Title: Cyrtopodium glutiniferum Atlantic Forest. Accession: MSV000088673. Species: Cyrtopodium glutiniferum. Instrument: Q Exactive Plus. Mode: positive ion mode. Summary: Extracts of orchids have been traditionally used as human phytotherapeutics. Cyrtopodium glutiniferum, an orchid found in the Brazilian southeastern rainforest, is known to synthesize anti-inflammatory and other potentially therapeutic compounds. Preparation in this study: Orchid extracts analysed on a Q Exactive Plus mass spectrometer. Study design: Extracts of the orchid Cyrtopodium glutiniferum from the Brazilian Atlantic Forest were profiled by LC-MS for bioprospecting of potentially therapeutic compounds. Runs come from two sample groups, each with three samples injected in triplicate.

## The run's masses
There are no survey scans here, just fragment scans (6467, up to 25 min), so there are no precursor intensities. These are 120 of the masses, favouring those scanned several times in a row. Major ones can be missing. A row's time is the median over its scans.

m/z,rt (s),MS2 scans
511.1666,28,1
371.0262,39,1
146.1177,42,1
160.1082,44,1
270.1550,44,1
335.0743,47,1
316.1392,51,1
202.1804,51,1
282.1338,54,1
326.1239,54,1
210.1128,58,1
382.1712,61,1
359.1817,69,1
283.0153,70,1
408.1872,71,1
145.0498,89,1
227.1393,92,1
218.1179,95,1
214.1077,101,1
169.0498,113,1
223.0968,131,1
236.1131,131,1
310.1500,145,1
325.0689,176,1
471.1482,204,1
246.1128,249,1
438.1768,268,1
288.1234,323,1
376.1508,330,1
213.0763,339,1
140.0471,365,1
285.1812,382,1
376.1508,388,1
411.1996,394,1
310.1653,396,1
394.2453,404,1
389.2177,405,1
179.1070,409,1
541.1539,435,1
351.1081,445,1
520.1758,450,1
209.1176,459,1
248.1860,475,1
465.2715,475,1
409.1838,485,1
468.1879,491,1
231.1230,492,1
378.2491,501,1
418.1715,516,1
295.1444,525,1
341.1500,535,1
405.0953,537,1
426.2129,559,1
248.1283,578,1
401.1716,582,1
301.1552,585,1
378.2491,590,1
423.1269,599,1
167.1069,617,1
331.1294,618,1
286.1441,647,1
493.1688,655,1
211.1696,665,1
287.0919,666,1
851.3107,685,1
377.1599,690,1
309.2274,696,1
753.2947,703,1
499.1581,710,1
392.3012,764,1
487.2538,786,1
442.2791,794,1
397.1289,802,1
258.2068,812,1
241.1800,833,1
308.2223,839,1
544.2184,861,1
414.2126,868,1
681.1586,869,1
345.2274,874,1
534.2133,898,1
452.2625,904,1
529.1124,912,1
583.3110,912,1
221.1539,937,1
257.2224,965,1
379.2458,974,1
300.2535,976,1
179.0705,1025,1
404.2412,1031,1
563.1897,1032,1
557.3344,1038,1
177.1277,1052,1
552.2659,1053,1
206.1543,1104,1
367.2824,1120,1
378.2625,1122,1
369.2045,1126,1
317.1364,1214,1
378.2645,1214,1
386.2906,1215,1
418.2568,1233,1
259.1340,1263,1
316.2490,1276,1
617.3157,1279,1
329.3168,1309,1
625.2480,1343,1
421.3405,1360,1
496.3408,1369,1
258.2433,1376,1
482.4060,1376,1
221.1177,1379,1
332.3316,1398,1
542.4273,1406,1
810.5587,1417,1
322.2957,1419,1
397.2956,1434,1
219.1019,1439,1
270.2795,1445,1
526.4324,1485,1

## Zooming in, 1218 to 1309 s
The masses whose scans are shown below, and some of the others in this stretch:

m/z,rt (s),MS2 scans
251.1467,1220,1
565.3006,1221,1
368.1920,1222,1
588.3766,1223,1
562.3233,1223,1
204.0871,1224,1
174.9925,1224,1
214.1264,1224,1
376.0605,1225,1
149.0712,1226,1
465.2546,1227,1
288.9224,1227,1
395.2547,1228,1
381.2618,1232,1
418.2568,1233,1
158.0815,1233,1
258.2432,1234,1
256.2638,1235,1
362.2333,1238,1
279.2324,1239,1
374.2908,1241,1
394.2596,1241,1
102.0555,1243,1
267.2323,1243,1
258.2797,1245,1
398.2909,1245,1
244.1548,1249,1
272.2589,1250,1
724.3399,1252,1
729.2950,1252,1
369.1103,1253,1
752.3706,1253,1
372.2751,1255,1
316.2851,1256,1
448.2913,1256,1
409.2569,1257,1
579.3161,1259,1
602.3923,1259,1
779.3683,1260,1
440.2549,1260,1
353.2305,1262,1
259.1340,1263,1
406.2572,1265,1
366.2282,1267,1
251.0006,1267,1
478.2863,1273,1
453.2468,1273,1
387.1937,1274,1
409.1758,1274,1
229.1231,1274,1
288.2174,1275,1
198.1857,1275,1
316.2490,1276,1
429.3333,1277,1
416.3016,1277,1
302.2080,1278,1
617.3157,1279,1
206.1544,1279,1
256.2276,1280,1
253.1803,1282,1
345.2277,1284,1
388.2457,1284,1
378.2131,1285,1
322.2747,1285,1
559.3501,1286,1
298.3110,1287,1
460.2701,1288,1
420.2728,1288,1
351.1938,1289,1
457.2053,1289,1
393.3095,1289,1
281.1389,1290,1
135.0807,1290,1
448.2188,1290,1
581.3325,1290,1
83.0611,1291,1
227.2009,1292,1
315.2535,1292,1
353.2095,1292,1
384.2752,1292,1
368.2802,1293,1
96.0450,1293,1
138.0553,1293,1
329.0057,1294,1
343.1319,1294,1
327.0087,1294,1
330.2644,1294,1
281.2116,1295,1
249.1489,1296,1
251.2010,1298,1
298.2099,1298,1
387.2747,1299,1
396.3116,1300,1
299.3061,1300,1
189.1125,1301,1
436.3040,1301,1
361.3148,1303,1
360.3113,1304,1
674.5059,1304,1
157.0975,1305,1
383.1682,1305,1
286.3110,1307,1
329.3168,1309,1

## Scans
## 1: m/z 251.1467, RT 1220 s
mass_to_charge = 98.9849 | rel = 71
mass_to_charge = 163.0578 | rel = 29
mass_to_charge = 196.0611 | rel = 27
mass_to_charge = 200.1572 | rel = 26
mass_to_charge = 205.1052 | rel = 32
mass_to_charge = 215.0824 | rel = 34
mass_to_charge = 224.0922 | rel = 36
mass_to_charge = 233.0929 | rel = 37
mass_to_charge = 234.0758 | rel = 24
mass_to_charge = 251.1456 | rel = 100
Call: Precursor loses C2H6O to 205.1052.

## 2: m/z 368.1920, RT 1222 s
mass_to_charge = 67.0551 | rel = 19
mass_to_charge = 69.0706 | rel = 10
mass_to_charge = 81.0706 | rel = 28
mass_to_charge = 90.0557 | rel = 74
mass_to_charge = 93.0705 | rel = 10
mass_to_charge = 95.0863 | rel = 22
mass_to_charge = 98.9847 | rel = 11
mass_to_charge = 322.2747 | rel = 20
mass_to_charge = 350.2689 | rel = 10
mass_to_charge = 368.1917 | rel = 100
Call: Ranked ion formulas (unconfirmed): C15H30NO9+ 0.65. Assuming C15H30NO9+: peaks explained: 95.0863 C7H11+, 93.0705 C7H9+, 81.0706 C6H9+, 69.0706 C5H9+, 67.0551 C5H7+.

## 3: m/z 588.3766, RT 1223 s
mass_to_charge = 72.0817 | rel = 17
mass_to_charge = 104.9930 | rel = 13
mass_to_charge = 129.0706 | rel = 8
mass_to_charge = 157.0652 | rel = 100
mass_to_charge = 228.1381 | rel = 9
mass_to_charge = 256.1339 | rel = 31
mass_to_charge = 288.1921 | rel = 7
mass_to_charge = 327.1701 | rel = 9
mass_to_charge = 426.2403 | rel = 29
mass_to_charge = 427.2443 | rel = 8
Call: Fragments with one fitting formula: 157.0652 C11H9O+, 129.0706 C10H9+.

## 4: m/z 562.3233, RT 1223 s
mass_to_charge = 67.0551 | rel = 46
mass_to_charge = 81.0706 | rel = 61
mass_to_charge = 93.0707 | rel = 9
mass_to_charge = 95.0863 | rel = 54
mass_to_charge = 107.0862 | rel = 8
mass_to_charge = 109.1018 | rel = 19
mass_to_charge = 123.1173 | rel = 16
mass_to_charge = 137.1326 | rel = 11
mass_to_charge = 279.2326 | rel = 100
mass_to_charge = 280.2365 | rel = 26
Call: Ranked ion formulas (unconfirmed): C27H48NO11+ 0.59. Assuming C27H48NO11+: fragments: 279.2326 C18H31O2+, 137.1326 C10H17+, 123.1173 C9H15+, 109.1018 C8H13+, 107.0862 C8H11+, 95.0863 C7H11+, 93.0707 C7H9+, 81.0706 C6H9+, 67.0551 C5H7+.

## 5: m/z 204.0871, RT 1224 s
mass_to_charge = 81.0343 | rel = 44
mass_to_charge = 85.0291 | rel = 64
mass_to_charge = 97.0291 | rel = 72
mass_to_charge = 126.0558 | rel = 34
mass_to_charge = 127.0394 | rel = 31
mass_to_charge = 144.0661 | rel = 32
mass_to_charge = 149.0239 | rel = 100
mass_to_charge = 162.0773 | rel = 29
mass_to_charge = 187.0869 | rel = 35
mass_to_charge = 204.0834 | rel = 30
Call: The ion is C8H14NO5+.
Peaks: m/z 162.0773 C6H12NO4+ loss of C2H2O; m/z 144.0661 C6H10NO3+ loss of C2H4O2; m/z 127.0394 C6H7O3+ loss of C2H7NO2; m/z 126.0558 C6H8NO2+ loss of C2H6O3; m/z 97.0291 C5H5O2+; m/z 85.0291 C4H5O2+; m/z 81.0343 C5H5O+

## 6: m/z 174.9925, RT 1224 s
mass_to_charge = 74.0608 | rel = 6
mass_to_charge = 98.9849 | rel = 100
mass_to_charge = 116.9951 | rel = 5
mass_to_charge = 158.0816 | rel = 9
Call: Unassigned.

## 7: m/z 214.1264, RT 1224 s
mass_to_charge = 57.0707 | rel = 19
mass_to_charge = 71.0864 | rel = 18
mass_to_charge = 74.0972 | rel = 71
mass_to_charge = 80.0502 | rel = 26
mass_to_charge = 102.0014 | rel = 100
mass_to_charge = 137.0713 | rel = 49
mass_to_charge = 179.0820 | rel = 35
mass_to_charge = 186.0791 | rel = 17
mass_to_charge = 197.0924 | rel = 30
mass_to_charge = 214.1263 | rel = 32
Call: C11H20NOS+; most likely C11H19NOS as [M+H]+. No structure assigned.
Peaks: m/z 214.1263 C11H20NOS+ (precursor); m/z 102.0014 C3H4NOS+; m/z 80.0502 C5H6N+; m/z 74.0972 C4H12N+; m/z 71.0864 C5H11+; m/z 57.0707 C4H9+
Ranked candidates for C11H19NOS [M+H]+: 0.20 Octhilinone, CCCCCCCCn1sccc1=O; 0.80 none of these

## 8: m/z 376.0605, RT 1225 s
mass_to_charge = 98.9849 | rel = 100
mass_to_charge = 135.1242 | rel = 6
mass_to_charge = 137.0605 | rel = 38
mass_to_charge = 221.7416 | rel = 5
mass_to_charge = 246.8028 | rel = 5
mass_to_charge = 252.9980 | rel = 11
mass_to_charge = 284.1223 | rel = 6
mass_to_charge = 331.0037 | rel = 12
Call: Precursor loses C2H7N to 331.0037. Fragments with one fitting formula: 137.0605 C8H9O2+.

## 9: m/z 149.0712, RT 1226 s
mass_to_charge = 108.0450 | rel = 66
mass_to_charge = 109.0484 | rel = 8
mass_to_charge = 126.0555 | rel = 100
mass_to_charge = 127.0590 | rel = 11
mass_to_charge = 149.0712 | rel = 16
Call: The ion is C8H9N2O+. Some main peaks are unassigned, so the spectrum may be mixed.

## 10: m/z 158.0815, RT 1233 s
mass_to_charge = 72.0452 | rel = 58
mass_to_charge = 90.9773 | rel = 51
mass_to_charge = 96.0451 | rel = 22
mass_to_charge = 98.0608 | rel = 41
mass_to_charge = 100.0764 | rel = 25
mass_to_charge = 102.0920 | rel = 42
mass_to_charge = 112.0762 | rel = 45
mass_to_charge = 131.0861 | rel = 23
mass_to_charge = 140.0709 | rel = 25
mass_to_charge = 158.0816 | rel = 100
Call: C7H12NO3+; most likely C7H11NO3 as [M+H]+. No structure assigned.
Peaks: m/z 158.0816 C7H12NO3+ (precursor); m/z 140.0709 C7H10NO2+ loss of H2O; m/z 112.0762 C6H10NO+ loss of CH2O2; m/z 102.0920 C5H12NO+ loss of C2O2; m/z 100.0764 C5H10NO+ loss of C2H2O2; m/z 98.0608 C5H8NO+ loss of C2H4O2; m/z 96.0451 C5H6NO+ loss of C2H6O2; m/z 72.0452 C3H6NO+ loss of C4H6O2

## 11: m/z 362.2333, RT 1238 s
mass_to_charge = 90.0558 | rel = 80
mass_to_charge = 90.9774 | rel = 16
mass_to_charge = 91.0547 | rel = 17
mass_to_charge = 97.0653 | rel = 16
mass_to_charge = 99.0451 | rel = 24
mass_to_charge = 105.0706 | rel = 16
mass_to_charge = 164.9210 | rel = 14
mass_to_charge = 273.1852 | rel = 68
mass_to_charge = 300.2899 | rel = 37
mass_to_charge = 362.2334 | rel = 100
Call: C21H32NO4+; most likely C21H31NO4 as [M+H]+. No structure assigned. Likely class: Carboxylic acids and derivatives.
Peaks: m/z 362.2334 C21H32NO4+ (precursor); m/z 105.0706 C8H9+; m/z 99.0451 C5H7O2+; m/z 97.0653 C6H9O+; m/z 91.0547 C7H7+; m/z 90.0558 C3H8NO2+

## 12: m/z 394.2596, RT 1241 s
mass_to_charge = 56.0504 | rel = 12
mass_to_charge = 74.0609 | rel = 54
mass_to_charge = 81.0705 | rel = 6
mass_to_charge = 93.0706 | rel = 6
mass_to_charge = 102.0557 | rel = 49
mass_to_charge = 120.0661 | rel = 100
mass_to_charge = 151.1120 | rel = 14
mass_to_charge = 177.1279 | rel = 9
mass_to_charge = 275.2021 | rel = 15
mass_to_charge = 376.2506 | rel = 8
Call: C22H36NO5+; most likely C22H35NO5 as [M+H]+. No structure assigned.
Peaks: m/z 376.2506 C22H34NO4+ loss of H2O; m/z 275.2021 C18H27O2+; m/z 177.1279 C12H17O+; m/z 151.1120 C10H15O+; m/z 120.0661 C4H10NO3+; m/z 102.0557 C4H8NO2+; m/z 93.0706 C7H9+; m/z 81.0705 C6H9+; m/z 74.0609 C3H8NO+; m/z 56.0504 C3H6N+

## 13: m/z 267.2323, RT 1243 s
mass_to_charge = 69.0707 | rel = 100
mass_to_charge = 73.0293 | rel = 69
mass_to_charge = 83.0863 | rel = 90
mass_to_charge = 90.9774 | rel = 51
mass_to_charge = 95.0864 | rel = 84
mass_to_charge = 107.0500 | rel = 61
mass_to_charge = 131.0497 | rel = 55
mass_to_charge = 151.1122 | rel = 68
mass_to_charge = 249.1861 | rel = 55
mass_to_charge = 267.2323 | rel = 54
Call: C17H31O2+; most likely C17H30O2 as [M+H]+. No structure assigned.
Peaks: m/z 267.2323 C17H31O2+ (precursor); m/z 151.1122 C10H15O+; m/z 107.0500 C7H7O+; m/z 95.0864 C7H11+; m/z 83.0863 C6H11+; m/z 73.0293 C3H5O2+; m/z 69.0707 C5H9+

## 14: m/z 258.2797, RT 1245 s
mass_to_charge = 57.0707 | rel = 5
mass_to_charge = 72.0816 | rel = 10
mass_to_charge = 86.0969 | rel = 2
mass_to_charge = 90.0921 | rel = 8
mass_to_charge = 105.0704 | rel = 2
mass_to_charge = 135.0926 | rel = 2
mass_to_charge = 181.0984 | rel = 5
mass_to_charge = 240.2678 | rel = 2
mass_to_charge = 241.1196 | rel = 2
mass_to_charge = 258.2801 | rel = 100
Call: C16H36NO+; most likely C16H35NO as [M+H]+. No structure assigned.
Peaks: m/z 258.2801 C16H36NO+ (precursor); m/z 90.0921 C4H12NO+; m/z 86.0969 C5H12N+; m/z 72.0816 C4H10N+; m/z 57.0707 C4H9+

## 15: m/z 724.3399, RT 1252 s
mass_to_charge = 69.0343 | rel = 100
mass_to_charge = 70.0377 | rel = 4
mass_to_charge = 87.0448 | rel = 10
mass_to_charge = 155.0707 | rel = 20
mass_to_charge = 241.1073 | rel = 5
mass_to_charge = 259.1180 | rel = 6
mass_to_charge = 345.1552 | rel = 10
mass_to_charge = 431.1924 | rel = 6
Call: C32H54NO17+; most likely C32H50O17 as [M+NH4]+. No structure assigned. Likely class: Carboxylic acids and derivatives.
Peaks: m/z 431.1924 C20H31O10+; m/z 345.1552 C16H25O8+; m/z 259.1180 C12H19O6+; m/z 241.1073 C12H17O5+; m/z 155.0707 C8H11O3+; m/z 87.0448 C4H7O2+; m/z 69.0343 C4H5O+
Ranked candidates for C32H50O17 [M+NH4]+: 0.23 CC(O)CC(=O)OC(C)CC(=O)OC(C)CC(=O)OC(C)CC(=O)OC(C)CC(=O)OC(C)CC(=O)OC(C)CC(=O)OC(C)CC(=O)O (in silico); 0.77 none of these

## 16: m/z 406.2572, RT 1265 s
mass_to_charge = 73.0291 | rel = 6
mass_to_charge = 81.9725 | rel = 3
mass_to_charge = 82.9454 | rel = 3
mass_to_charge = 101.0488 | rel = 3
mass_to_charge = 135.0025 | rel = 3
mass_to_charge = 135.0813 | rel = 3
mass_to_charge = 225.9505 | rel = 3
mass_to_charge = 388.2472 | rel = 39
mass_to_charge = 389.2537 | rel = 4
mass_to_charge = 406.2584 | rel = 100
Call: C21H37NNaO5+; most likely C21H37NO5 as [M+Na]+. No structure assigned.
Peaks: m/z 406.2584 C21H37NNaO5+ (precursor); m/z 388.2472 C21H35NNaO4+ loss of H2O; m/z 135.0813 C9H11O+; m/z 73.0291 C3H5O2+

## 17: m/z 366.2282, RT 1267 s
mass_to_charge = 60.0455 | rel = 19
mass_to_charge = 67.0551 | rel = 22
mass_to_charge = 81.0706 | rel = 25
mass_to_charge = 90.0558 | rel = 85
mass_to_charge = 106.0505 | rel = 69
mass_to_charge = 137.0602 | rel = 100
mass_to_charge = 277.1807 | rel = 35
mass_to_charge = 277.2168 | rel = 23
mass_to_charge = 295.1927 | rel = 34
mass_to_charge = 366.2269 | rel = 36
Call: C20H32NO5+; most likely C20H31NO5 as [M+H]+. No structure assigned.
Peaks: m/z 366.2269 C20H32NO5+ (precursor); m/z 295.1927 C17H27O4+ loss of C3H5NO; m/z 277.2168 C18H29O2+ loss of C2H3NO3; m/z 277.1807 C17H25O3+ loss of C3H7NO2; m/z 137.0602 C8H9O2+; m/z 106.0505 C3H8NO3+; m/z 90.0558 C3H8NO2+; m/z 81.0706 C6H9+; m/z 67.0551 C5H7+; m/z 60.0455 C2H6NO+

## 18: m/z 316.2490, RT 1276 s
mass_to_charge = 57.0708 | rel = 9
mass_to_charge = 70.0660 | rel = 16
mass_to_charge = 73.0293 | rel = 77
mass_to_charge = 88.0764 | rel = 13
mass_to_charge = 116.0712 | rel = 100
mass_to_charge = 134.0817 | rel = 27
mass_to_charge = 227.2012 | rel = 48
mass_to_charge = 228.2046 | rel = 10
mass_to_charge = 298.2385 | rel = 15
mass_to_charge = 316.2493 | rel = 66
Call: The ion is C17H34NO4+. Likely class: Fatty Acyls.
Peaks: m/z 316.2493 C17H34NO4+ (precursor); m/z 298.2385 C17H32NO3+ loss of H2O; m/z 227.2012 C14H27O2+ loss of C3H7NO2; m/z 134.0817 C5H12NO3+; m/z 116.0712 C5H10NO2+; m/z 88.0764 C4H10NO+; m/z 73.0293 C3H5O2+; m/z 70.0660 C4H8N+; m/z 57.0708 C4H9+

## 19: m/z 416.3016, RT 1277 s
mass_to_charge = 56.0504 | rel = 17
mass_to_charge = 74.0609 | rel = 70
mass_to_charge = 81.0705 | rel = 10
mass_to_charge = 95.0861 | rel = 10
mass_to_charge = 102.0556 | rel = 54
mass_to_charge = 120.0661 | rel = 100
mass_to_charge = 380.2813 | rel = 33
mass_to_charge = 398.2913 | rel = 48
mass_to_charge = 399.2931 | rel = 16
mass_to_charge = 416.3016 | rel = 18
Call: Level 3: related to the [M+H]+ ion of 3-hydroxytetradecanoyl homoserine, CCCCCCCCCCCC(O)CC(=O)NC(CCO)C(=O)O, with +C4H6O (+70.0419 Da). Formula C22H41NO6, [M+H]+. Treat the relationship as a lead only.
Peaks: m/z 416.3016 C22H42NO6+ (precursor); m/z 398.2913 C22H40NO5+ loss of H2O; m/z 380.2813 C22H38NO4+ loss of 2 H2O; m/z 120.0661 C4H10NO3+; m/z 102.0556 C4H8NO2+; m/z 95.0861 C7H11+; m/z 81.0705 C6H9+; m/z 74.0609 C3H8NO+; m/z 56.0504 C3H6N+

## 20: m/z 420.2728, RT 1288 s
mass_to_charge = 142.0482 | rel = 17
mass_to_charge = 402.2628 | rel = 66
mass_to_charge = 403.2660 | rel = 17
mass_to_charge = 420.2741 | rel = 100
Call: C22H39NNaO5+; most likely C22H39NO5 as [M+Na]+. No structure assigned.
Peaks: m/z 420.2741 C22H39NNaO5+ (precursor); m/z 402.2628 C22H37NNaO4+ loss of H2O; m/z 142.0482 C4H9NNaO3+

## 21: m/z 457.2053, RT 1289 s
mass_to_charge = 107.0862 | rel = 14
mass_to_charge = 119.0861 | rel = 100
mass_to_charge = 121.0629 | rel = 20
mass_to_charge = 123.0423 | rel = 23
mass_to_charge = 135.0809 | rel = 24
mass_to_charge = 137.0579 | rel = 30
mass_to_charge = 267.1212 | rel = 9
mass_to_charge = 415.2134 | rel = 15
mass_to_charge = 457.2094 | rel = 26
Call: Ranked ion formulas (unconfirmed): C20H34NaO10+ 0.67. The first would be C20H34O10 as [M+Na]+. Assuming C20H34NaO10+: fragment formulas: 267.1212 C12H20NaO5+, 137.0579 C6H10NaO2+, 135.0809 C9H11O+, 123.0423 C5H8NaO2+, 121.0629 C6H10NaO+, 119.0861 C9H11+, 107.0862 C8H11+.

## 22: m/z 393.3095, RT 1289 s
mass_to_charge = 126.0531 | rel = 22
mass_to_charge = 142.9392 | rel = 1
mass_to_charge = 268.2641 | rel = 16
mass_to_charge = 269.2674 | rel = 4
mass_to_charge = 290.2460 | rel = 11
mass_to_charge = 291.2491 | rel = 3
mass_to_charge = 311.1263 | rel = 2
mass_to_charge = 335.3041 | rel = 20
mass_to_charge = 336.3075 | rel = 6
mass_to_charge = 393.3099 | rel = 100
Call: Likely Myristamidopropyl betaine, CCCCCCCCCCCCCC(=O)NCCC[N+](C)(C)CC(=O)[O-] or a close isomer (C21H42N2O3, [M+Na]+). Likely class: Carboxylic acids and derivatives.
Peaks: m/z 393.3099 C21H42N2NaO3+ (precursor); m/z 335.3041 C19H40N2NaO+ loss of C2H2O2; m/z 290.2460 C17H33NNaO+; m/z 268.2641 C17H34NO+; m/z 126.0531 C4H9NNaO2+

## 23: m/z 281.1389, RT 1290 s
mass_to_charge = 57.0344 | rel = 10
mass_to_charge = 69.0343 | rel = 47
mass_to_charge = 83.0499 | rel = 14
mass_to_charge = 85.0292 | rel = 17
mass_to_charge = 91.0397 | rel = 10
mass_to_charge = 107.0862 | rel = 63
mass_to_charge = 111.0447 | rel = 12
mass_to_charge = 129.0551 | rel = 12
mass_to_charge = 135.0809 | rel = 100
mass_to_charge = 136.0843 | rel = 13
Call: The ion is C15H21O5+.
Peaks: m/z 135.0809 C9H11O+; m/z 129.0551 C6H9O3+; m/z 111.0447 C6H7O2+; m/z 107.0862 C8H11+; m/z 91.0397 C3H7O3+; m/z 85.0292 C4H5O2+; m/z 83.0499 C5H7O+; m/z 69.0343 C4H5O+; m/z 57.0344 C3H5O+
Ranked candidates for C15H22O6 [M+H-H2O]+: 0.27 Cc1ccc(C2OC(CO)C(O)C(C(O)CO)O2)cc1C; 0.09 Cc1ccc(C2OCC(O)C(C(O)C(O)CO)O2)cc1C; 0.07 Cc1ccc(C2OCC(O)C(C(O)C(O)CO)O2)c(C)c1; 0.57 none of these

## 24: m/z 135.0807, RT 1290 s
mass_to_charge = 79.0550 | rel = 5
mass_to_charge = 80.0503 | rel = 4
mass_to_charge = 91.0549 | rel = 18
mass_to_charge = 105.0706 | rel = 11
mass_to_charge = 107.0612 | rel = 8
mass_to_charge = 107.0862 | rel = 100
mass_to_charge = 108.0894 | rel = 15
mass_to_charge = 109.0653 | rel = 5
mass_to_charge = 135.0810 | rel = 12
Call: C9H11O+; most likely C9H10O as [M+H]+. No structure assigned. Likely class: Benzene and substituted derivatives.
Peaks: m/z 135.0810 C9H11O+ (precursor); m/z 109.0653 C7H9O+ loss of C2H2; m/z 107.0862 C8H11+ loss of CO; m/z 105.0706 C8H9+ loss of CH2O; m/z 91.0549 C7H7+ loss of C2H4O; m/z 79.0550 C6H7+ loss of C3H4O
Ranked candidates for C9H10O [M+H]+: 0.15 3,4-Dimethylbenzaldehyde, Cc1ccc(C=O)cc1C; 0.07 2,4-Dimethylbenzaldehyde, Cc1ccc(C=O)c(C)c1; 0.04 3,5-Dimethylbenzaldehyde, Cc1cc(C)cc(C=O)c1; 0.74 none of these

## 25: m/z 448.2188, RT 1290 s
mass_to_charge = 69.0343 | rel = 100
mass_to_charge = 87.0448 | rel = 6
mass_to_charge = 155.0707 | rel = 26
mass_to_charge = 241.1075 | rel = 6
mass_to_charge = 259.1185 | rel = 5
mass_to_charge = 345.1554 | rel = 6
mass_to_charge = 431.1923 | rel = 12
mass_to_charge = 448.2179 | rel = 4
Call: Tentatively CC1CC(=O)OC(C)CC(=O)OC(C)CC(=O)OC(C)CC(=O)OC(C)CC(=O)O1 (C20H30O10, [M+NH4]+). Likely class: Carboxylic acids and derivatives.
Peaks: m/z 448.2179 C20H34NO10+ (precursor); m/z 431.1923 C20H31O10+ loss of NH3; m/z 345.1554 C16H25O8+; m/z 259.1185 C12H19O6+; m/z 241.1075 C12H17O5+; m/z 155.0707 C8H11O3+; m/z 87.0448 C4H7O2+; m/z 69.0343 C4H5O+
Ranked candidates for C20H30O10 [M+NH4]+: 0.52 CC1CC(=O)OC(C)CC(=O)OC(C)CC(=O)OC(C)CC(=O)OC(C)CC(=O)O1; 0.48 none of these

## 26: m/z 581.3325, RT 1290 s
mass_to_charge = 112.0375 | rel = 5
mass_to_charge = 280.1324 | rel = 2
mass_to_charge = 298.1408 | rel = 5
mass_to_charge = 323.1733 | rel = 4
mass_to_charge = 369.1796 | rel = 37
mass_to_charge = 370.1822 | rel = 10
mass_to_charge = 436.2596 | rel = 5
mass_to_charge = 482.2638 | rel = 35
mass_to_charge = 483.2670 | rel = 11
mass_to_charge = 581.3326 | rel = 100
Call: C30H46N4NaO6+; most likely C30H46N4O6 as [M+Na]+. No structure assigned. Likely class: Carboxylic acids and derivatives.
Peaks: m/z 581.3326 C30H46N4NaO6+ (precursor); m/z 482.2638 C25H37N3NaO5+ loss of C5H9NO; m/z 436.2596 C24H35N3NaO3+; m/z 323.1733 C15H23N4O4+; m/z 298.1408 C13H20N3O5+; m/z 280.1324 C16H19NNaO2+; m/z 112.0375 C3H7NNaO2+

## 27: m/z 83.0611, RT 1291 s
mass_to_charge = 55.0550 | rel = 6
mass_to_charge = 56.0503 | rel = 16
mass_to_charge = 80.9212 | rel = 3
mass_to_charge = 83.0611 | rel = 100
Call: Tentative composition C4H7N2+.
Peaks: m/z 83.0611 C4H7N2+ (precursor); m/z 56.0503 C3H6N+ loss of HCN

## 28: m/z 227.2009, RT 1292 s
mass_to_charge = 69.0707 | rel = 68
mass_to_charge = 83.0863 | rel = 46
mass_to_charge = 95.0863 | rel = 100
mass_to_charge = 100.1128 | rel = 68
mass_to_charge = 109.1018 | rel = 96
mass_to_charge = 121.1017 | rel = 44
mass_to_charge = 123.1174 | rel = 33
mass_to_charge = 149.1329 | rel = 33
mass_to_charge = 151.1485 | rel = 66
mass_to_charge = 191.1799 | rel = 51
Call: C14H27O2+; most likely C14H26O2 as [M+H]+. No structure assigned.
Peaks: m/z 191.1799 C14H23+ loss of 2 H2O; m/z 151.1485 C11H19+ loss of C3H8O2; m/z 149.1329 C11H17+; m/z 123.1174 C9H15+; m/z 121.1017 C9H13+; m/z 109.1018 C8H13+; m/z 95.0863 C7H11+; m/z 83.0863 C6H11+; m/z 69.0707 C5H9+

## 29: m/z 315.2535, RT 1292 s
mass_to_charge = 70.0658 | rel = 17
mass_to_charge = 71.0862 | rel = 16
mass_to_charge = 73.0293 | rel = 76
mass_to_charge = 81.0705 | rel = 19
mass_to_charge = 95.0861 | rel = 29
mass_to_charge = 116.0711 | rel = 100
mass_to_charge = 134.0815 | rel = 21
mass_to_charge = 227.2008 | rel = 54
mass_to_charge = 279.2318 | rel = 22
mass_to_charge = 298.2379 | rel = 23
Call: Fragments with one fitting formula: 95.0861 C7H11+, 81.0705 C6H9+, 71.0862 C5H11+, 70.0658 C4H8N+.

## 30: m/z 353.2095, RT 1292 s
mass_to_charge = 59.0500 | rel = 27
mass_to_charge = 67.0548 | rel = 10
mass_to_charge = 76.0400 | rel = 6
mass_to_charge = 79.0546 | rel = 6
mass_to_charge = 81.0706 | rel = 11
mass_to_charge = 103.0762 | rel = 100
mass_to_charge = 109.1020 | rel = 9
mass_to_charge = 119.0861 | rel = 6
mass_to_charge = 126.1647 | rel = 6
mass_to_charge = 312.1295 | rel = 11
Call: Ranked ion formulas (unconfirmed): C16H34O6P+ 0.59. The first would be C16H33O6P as [M+H]+. Assuming C16H34O6P+: peaks explained: 119.0861 C9H11+, 109.1020 C8H13+, 103.0762 C5H11O2+, 81.0706 C6H9+, 79.0546 C6H7+, 67.0548 C5H7+, 59.0500 C3H7O+.

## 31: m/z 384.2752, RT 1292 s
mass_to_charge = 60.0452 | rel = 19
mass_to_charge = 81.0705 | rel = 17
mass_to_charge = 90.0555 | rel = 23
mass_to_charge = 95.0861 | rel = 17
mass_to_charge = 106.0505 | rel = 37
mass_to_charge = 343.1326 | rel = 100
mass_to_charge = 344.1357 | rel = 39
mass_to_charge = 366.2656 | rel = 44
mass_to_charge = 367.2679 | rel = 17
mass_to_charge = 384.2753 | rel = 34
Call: Tentative composition C21H38NO5+.
Peaks: m/z 384.2753 C21H38NO5+ (precursor); m/z 366.2656 C21H36NO4+ loss of H2O; m/z 106.0505 C3H8NO3+; m/z 95.0861 C7H11+; m/z 90.0555 C3H8NO2+; m/z 81.0705 C6H9+; m/z 60.0452 C2H6NO+

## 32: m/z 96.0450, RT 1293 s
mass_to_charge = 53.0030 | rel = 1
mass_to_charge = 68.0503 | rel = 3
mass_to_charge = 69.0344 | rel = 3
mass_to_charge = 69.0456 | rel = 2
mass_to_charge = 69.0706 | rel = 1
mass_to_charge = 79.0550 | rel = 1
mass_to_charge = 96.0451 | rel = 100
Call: Precursor loses HCN to 69.0344, CO to 68.0503.

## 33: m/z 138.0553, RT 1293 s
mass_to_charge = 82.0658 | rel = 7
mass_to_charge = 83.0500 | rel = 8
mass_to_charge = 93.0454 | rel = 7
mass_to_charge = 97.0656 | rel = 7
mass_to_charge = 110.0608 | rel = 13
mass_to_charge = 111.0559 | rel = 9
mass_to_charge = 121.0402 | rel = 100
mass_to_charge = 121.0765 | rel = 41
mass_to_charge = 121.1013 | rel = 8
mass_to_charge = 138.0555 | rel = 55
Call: Tentative composition C7H8NO2+. Some main peaks are unassigned, so the spectrum may be mixed.

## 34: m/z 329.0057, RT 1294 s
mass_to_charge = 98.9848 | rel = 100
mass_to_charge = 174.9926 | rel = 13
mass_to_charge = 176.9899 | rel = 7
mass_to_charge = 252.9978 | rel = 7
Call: The ion is C9H19Cl3O4P+. The selected precursor is its M+2 isotope peak.

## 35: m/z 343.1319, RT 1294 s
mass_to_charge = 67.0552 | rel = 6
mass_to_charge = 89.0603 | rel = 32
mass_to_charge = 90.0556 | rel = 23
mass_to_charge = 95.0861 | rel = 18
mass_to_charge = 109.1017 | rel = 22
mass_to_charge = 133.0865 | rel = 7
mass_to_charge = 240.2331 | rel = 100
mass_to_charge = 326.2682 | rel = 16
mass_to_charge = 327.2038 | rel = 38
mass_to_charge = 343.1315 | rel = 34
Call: Fragments with one fitting formula: 133.0865 C6H13O3+, 109.1017 C8H13+, 95.0861 C7H11+, 90.0556 C3H8NO2+, 89.0603 C4H9O2+.

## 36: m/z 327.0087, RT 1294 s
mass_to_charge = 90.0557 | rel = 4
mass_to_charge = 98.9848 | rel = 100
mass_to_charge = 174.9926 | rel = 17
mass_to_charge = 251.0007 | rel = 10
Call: The ion is C9H19Cl3O4P+.

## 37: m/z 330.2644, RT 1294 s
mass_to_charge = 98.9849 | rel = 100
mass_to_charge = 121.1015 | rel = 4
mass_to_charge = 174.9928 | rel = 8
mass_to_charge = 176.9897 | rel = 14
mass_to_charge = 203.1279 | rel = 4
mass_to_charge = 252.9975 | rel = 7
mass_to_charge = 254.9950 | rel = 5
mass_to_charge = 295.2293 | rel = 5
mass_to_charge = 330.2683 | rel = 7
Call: C18H36NO4+; most likely C18H32O4 as [M+NH4]+. No structure assigned. Some main peaks are unassigned, so the spectrum may be mixed.

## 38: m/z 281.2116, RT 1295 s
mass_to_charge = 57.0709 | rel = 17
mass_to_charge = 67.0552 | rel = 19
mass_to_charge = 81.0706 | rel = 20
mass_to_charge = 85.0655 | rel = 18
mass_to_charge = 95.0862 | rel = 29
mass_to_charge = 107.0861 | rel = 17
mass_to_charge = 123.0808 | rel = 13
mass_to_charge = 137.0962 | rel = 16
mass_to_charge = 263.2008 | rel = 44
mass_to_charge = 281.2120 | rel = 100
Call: The ion is C17H29O3+.
Peaks: m/z 281.2120 C17H29O3+ (precursor); m/z 137.0962 C9H13O+; m/z 123.0808 C8H11O+; m/z 107.0861 C8H11+; m/z 95.0862 C7H11+; m/z 85.0655 C5H9O+; m/z 81.0706 C6H9+; m/z 67.0552 C5H7+; m/z 57.0709 C4H9+

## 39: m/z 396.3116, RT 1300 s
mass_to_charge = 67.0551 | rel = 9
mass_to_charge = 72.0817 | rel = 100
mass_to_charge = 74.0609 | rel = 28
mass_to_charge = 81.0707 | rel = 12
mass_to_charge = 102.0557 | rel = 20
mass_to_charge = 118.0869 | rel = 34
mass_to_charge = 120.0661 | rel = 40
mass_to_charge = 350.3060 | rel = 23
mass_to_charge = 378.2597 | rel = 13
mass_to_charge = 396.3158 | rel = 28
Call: The ion is C23H42NO4+. Likely class: Carboxylic acids and derivatives.
Peaks: m/z 396.3158 C23H42NO4+ (precursor); m/z 350.3060 C22H40NO2+ loss of CH2O2; m/z 120.0661 C4H10NO3+; m/z 118.0869 C5H12NO2+; m/z 102.0557 C4H8NO2+; m/z 81.0707 C6H9+; m/z 74.0609 C3H8NO+; m/z 72.0817 C4H10N+; m/z 67.0551 C5H7+

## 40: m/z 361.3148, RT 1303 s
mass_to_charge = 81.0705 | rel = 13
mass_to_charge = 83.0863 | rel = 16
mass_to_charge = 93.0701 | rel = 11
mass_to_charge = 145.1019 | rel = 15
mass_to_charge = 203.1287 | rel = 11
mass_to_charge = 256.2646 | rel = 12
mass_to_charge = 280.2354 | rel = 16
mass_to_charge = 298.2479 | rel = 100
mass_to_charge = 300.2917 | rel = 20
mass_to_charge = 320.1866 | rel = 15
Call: The ion is C20H42NO4+. The selected precursor is its M+1 isotope peak.

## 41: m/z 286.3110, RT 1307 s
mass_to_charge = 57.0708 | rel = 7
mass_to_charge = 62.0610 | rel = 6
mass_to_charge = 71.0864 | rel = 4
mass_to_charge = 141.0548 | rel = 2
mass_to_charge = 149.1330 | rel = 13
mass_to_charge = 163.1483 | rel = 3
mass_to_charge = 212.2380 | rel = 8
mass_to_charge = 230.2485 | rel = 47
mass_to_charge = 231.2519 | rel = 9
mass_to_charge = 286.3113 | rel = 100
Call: The ion is C18H40NO+.
Peaks: m/z 286.3113 C18H40NO+ (precursor); m/z 230.2485 C14H32NO+ loss of C4H8; m/z 212.2380 C14H30N+ loss of C4H10O; m/z 71.0864 C5H11+; m/z 62.0610 C2H8NO+; m/z 57.0708 C4H9+

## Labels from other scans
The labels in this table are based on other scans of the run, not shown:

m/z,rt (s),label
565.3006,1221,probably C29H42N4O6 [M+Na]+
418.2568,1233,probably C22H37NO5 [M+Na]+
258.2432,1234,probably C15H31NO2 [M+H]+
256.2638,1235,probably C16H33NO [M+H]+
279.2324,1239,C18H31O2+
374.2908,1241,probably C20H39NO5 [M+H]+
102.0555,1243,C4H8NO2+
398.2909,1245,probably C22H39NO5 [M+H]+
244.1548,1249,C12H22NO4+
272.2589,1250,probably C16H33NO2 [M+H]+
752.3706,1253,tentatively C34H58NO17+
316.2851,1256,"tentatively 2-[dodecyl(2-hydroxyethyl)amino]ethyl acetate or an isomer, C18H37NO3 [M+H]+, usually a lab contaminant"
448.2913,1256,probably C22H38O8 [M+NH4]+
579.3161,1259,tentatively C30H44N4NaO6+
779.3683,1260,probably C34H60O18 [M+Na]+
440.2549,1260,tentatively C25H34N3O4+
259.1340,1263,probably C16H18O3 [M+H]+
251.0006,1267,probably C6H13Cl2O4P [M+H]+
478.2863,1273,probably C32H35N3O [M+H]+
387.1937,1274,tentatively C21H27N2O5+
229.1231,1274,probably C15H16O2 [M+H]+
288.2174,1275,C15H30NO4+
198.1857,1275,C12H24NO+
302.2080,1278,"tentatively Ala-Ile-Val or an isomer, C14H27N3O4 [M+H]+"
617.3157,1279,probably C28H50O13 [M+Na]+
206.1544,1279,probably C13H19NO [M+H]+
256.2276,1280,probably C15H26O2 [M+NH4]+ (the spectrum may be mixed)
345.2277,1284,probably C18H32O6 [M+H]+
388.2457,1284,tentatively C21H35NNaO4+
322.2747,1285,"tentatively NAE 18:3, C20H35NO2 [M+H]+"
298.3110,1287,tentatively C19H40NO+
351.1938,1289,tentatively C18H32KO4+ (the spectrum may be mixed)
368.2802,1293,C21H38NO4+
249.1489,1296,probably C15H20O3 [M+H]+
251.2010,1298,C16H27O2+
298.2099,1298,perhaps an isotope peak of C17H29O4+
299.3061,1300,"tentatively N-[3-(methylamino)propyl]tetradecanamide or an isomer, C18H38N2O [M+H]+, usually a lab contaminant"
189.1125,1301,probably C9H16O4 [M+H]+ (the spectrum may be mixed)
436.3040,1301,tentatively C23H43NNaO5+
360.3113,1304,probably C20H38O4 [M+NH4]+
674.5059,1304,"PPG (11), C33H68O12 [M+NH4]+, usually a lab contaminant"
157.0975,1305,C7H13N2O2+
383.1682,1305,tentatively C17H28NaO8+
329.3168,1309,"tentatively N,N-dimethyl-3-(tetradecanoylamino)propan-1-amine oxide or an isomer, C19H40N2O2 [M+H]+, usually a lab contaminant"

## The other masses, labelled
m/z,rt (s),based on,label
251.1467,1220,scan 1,no label
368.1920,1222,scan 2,no label
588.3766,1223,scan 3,no label
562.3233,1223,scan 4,no label
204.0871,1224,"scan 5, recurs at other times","C8H14NO5+ (perhaps background, or a peak's tail)"
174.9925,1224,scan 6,no label
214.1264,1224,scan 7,probably C11H19NOS [M+H]+
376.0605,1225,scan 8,no label
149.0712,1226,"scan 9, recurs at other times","probably C8H9N2O+ (the spectrum may be mixed) (perhaps background, or a peak's tail)"
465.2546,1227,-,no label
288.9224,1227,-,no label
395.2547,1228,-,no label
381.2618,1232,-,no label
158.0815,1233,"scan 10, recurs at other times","probably C7H11NO3 [M+H]+ (perhaps background, or a peak's tail)"
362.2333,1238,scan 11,probably C21H31NO4 [M+H]+
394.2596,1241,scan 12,probably C22H35NO5 [M+H]+
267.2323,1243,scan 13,probably C17H30O2 [M+H]+
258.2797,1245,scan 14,probably C16H35NO [M+H]+
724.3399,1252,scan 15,probably C32H50O17 [M+NH4]+
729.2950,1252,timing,probably [M+Na]+ of the molecule that gives 724.3399 (C32H50O17)
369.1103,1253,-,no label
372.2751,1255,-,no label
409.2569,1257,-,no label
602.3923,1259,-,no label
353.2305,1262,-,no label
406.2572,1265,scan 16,probably C21H37NO5 [M+Na]+
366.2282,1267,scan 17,probably C20H31NO5 [M+H]+
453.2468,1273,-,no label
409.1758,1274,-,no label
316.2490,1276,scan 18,C17H34NO4+
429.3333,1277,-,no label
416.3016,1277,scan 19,probably C22H41NO6 [M+H]+
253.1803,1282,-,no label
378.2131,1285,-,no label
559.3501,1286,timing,probably [M+H]+ of the molecule that gives 581.3325 (C30H46N4O6)
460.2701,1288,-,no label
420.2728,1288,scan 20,probably C22H39NO5 [M+Na]+
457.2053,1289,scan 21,no label
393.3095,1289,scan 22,"likely Myristamidopropyl betaine or an isomer, C21H42N2O3 [M+Na]+, usually a lab contaminant"
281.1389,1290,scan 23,C15H21O5+
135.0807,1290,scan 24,probably C9H10O [M+H]+
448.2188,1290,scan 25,"tentatively CC1CC(=O)OC(C)CC(=O)OC(C)CC(=O)OC(C)CC(=O)OC(C)CC(=O)O1, C20H30O10 [M+NH4]+, usually a lab contaminant"
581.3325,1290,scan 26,probably C30H46N4O6 [M+Na]+
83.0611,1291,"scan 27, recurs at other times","tentatively C4H7N2+ (perhaps background, or a peak's tail)"
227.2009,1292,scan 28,probably C14H26O2 [M+H]+
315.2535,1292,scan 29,no label
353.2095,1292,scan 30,no label
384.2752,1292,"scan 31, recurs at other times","tentatively C21H38NO5+ (perhaps background, or a peak's tail)"
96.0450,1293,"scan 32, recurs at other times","no label (perhaps background, or a peak's tail)"
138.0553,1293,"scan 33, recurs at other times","tentatively C7H8NO2+ (the spectrum may be mixed) (perhaps background, or a peak's tail)"
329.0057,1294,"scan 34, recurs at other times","perhaps an isotope peak of C9H19Cl3O4P+ (perhaps background, or a peak's tail)"
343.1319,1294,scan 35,no label
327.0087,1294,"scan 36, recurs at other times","probably C9H19Cl3O4P+ (perhaps background, or a peak's tail)"
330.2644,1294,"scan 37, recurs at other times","probably C18H32O4 [M+NH4]+ (the spectrum may be mixed) (perhaps background, or a peak's tail)"
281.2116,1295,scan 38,C17H29O3+
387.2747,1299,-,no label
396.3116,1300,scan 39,C23H42NO4+
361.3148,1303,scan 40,perhaps an isotope peak of C20H42NO4+
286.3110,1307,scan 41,C18H40NO+

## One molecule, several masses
- At 1252 s, 2 masses probably come from one molecule, C32H50O17: 724.3399 [M+NH4]+ and 729.2950 [M+Na]+.
- At 1290 s, 2 masses probably come from one molecule, C30H46N4O6: 581.3325 [M+Na]+ and 559.3501 [M+H]+.